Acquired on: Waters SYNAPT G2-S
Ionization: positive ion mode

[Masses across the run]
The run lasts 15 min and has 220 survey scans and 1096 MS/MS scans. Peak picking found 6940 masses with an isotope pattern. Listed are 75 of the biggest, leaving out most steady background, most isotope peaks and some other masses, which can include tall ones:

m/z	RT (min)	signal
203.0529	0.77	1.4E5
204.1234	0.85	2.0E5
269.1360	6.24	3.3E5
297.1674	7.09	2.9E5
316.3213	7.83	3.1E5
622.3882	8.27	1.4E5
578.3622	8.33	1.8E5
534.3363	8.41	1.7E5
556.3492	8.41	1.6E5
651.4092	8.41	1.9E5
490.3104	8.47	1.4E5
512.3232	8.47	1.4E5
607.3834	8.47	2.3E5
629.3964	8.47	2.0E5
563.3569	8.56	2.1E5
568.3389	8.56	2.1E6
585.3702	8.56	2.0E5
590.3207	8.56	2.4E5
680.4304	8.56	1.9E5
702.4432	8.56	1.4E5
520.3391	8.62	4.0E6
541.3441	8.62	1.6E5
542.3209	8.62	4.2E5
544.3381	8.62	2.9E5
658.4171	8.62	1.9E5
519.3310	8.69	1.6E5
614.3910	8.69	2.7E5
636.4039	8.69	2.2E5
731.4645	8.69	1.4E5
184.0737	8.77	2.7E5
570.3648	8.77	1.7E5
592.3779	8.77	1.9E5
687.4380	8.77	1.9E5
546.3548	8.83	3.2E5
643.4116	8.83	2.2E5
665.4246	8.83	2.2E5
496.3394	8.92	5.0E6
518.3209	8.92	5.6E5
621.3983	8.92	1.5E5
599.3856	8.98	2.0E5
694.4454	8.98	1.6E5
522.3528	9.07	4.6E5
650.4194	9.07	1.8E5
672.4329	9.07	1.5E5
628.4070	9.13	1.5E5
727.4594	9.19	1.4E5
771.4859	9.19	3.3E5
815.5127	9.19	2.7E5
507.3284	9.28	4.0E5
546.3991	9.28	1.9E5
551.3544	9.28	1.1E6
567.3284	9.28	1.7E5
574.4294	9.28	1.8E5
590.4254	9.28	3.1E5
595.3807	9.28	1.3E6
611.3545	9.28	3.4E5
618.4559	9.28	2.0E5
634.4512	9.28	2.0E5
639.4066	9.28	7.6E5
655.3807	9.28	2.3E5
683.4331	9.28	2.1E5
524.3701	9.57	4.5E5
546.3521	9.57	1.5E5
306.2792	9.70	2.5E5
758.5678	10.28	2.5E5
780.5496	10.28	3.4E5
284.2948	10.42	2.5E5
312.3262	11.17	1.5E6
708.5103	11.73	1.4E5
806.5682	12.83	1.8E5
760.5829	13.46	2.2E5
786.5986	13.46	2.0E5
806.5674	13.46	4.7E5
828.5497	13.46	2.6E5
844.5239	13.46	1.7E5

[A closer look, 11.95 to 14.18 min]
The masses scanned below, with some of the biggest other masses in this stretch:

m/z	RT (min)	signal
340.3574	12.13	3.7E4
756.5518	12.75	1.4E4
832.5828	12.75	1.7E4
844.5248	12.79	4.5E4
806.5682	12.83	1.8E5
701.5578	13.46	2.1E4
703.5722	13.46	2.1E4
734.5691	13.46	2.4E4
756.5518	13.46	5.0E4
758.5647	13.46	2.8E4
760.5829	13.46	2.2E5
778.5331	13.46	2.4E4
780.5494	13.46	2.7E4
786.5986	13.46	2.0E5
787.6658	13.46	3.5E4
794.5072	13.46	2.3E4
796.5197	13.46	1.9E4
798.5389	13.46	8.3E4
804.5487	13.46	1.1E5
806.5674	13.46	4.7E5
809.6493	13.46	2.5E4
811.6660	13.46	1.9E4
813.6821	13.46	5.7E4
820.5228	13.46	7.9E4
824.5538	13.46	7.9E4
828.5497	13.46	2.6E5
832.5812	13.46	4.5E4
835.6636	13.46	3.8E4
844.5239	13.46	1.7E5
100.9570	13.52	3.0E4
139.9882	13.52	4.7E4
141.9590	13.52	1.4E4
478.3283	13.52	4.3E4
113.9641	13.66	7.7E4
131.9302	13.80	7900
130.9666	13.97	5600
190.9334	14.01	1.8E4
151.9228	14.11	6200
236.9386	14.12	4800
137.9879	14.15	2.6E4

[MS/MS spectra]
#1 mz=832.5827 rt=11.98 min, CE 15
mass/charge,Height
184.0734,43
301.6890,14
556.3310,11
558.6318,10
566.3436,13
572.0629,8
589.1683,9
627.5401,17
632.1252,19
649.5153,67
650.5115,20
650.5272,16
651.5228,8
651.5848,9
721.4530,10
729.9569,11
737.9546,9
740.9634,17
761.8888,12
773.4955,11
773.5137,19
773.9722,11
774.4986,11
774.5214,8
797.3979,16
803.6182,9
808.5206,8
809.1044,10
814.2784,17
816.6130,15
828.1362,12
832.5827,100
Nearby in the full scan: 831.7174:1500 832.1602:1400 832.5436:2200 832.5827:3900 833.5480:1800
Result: A weak lead: PC 40:7, C48H82NO8P, [M+H]+. The spectrum may be mixed.

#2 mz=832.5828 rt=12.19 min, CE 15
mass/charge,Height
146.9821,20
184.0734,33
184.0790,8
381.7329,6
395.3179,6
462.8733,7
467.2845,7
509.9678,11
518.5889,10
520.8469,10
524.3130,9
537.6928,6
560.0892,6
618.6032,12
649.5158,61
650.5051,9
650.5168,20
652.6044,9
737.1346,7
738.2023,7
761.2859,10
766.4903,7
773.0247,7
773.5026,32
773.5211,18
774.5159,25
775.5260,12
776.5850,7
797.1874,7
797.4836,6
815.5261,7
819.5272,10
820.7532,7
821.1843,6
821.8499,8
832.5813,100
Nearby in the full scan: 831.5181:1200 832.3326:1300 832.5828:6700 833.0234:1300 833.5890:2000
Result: Best ion formula, uncertain: C46H84NNaO8P+. This scan alone may not settle the call. The spectrum may be mixed.

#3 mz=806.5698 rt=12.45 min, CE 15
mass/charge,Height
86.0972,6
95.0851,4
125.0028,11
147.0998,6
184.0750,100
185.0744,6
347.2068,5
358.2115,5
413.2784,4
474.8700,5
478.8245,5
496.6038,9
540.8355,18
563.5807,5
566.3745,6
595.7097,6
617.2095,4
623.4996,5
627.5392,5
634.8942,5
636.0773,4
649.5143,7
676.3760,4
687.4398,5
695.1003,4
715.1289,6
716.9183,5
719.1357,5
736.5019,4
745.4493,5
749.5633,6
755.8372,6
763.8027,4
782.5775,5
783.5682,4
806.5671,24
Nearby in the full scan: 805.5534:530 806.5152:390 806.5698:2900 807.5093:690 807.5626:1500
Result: Probably PC 38:6, C46H80NO8P, as [M+H]+. The spectrum may be mixed.
Peaks:
86.0972: C5H12N+
95.0851: C7H11+
563.5807: C38H75O2+
806.5671: C46H81NO8P+ (precursor)

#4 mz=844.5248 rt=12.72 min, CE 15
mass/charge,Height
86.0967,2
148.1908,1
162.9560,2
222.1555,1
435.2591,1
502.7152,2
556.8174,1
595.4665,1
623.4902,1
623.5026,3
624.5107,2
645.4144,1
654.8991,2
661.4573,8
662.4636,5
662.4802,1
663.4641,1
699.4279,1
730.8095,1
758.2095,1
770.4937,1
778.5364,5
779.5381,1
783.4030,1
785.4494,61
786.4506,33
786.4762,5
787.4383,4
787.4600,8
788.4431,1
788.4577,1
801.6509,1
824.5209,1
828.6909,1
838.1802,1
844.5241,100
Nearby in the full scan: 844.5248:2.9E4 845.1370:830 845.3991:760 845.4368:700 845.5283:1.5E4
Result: A weak lead: PC 38:6, C46H80NO8P, [M+K]+. This ion alone may not settle the call.
Peaks:
785.4494: C43H71KO8P+ (loss of C3H9N)
786.4506: C42H70KNO8P+ (loss of C4H10)
787.4600: C42H71KNO8P+•
844.5241: C46H80KNO8P+ (precursor)

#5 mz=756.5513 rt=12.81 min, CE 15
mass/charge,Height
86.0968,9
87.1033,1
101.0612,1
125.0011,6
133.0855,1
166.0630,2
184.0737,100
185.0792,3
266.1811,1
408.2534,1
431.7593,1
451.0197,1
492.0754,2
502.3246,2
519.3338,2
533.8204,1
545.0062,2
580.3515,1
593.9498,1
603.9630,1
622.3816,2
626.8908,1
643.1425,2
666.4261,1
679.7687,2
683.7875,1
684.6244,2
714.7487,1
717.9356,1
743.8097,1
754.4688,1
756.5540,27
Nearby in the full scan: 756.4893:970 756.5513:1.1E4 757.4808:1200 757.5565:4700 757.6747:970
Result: C42H79NO8P+; most likely C42H78NO8P as [M+H]+. No structure assigned. Likely class: Glycerophospholipids. This scan alone may not settle the call. The spectrum may be mixed.
Peaks:
86.0968: C5H12N+
125.0011: C2H6O4P+
184.0737: C5H15NO4P+
756.5540: C42H79NO8P+ (precursor)

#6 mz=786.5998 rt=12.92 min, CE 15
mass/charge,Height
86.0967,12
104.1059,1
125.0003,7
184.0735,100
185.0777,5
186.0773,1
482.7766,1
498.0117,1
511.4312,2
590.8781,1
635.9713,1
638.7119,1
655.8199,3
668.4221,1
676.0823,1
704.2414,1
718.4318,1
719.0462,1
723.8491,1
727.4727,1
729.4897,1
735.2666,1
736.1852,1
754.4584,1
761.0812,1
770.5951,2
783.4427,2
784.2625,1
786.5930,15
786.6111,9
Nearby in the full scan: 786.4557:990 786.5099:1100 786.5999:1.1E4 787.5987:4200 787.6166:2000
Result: The ion is C44H85NO8P+. Likely class: Glycerophospholipids. This scan alone may not settle the call. The spectrum may be mixed.
Peaks:
86.0967: C5H12N+
125.0003: C2H6O4P+
184.0735: C5H15NO4P+
786.5930: C44H85NO8P+ (precursor)
786.6111: C44H85NO8P+ (precursor)

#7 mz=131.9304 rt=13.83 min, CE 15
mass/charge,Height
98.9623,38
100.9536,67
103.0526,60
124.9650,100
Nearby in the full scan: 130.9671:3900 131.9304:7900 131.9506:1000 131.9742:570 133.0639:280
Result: Likely inorganic or metal-containing ion. This scan alone may not settle the call.

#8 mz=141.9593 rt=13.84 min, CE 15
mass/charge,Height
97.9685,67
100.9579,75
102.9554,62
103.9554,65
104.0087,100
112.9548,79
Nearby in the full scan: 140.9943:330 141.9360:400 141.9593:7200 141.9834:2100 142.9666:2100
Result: Likely inorganic or metal-containing ion.

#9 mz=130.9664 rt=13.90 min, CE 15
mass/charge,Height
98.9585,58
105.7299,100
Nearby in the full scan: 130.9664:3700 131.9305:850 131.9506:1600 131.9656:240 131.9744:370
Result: Likely inorganic or metal-containing ion. This scan alone may not settle the call.

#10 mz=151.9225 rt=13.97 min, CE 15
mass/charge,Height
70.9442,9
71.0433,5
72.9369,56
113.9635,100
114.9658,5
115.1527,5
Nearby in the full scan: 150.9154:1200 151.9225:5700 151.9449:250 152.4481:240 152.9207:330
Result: Likely inorganic or metal-containing ion.

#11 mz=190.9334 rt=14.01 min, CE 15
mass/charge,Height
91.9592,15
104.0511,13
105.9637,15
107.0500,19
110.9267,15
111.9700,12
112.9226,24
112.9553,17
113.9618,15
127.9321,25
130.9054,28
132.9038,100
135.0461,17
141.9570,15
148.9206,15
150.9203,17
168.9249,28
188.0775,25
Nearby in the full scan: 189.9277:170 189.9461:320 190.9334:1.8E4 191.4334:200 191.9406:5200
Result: Likely inorganic or metal-containing ion. This scan alone may not settle the call.

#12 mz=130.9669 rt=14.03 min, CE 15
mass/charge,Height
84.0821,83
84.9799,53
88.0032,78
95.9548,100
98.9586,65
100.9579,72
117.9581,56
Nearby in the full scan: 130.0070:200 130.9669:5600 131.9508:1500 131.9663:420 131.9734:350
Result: Likely inorganic or metal-containing ion. This scan alone may not settle the call.

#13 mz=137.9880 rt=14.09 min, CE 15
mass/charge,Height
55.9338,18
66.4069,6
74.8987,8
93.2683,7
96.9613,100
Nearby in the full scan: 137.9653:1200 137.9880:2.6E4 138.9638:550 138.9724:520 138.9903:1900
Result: Likely inorganic or metal-containing ion. This scan alone may not settle the call.

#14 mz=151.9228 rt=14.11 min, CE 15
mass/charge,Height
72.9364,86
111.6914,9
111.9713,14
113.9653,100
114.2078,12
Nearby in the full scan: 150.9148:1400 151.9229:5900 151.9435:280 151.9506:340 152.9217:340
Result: Likely inorganic or metal-containing ion. This scan alone may not settle the call.

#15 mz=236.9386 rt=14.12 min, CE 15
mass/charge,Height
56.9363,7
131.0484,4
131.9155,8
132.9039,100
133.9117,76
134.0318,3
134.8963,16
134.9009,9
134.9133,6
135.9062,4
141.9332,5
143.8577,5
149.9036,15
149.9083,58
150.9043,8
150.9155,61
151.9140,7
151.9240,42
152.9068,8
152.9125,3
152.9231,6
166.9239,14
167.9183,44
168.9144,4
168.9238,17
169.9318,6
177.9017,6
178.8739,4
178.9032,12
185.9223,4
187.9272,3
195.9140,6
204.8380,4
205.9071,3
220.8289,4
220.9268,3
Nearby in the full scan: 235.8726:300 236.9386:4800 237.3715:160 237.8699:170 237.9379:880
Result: Likely inorganic or metal-containing ion.

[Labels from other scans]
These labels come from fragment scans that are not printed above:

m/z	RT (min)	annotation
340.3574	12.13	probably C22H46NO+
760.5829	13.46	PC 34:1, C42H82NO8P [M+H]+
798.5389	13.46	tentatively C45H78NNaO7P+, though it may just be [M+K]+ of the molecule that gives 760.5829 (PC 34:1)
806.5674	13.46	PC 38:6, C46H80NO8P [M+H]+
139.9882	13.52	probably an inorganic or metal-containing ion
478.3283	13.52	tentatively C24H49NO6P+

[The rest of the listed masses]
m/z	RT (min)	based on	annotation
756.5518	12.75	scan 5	probably C42H78NO8P [M+H]+ (the spectrum may be mixed)
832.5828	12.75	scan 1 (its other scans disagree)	tentatively PC 40:7, C48H82NO8P [M+H]+ (the spectrum may be mixed)
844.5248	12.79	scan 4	tentatively PC 38:6, C46H80NO8P [M+K]+
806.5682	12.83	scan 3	likely PC 38:6, C46H80NO8P [M+H]+ (the spectrum may be mixed)
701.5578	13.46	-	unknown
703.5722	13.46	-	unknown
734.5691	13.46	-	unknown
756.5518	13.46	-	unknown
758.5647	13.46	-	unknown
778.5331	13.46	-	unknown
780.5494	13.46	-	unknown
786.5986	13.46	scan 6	probably C44H85NO8P+ (the spectrum may be mixed)
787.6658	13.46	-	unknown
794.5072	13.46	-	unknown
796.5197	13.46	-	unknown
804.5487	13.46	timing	probably [M+2Na-H]+ of the molecule that gives 760.5829 (PC 34:1)
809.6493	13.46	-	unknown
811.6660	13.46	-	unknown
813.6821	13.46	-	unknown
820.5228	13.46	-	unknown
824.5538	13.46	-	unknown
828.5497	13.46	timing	probably [M+Na]+ of the molecule that gives 806.5674 (PC 38:6)
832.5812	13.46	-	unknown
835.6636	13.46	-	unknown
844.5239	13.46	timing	probably [M+K]+ of the molecule that gives 806.5674 (PC 38:6)
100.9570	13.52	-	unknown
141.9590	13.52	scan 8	probably an inorganic or metal-containing ion
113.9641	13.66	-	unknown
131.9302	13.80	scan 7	probably an inorganic or metal-containing ion
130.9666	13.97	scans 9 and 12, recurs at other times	probably an inorganic or metal-containing ion (perhaps background, or a peak's tail)
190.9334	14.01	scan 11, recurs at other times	probably an inorganic or metal-containing ion (perhaps background, or a peak's tail)
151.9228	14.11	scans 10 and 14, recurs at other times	probably an inorganic or metal-containing ion (perhaps background, or a peak's tail)
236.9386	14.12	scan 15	probably an inorganic or metal-containing ion
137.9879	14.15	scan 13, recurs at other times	probably an inorganic or metal-containing ion (perhaps background, or a peak's tail)

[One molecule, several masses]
- At 13.46 min, 3 masses probably come from one molecule, PC 38:6 (C46H80NO8P): 806.5674 [M+H]+, 828.5497 [M+Na]+ and 844.5239 [M+K]+.
- At 13.46 min, 2 masses probably come from one molecule, PC 34:1 (C42H82NO8P): 760.5829 [M+H]+ and 804.5487 [M+2Na-H]+.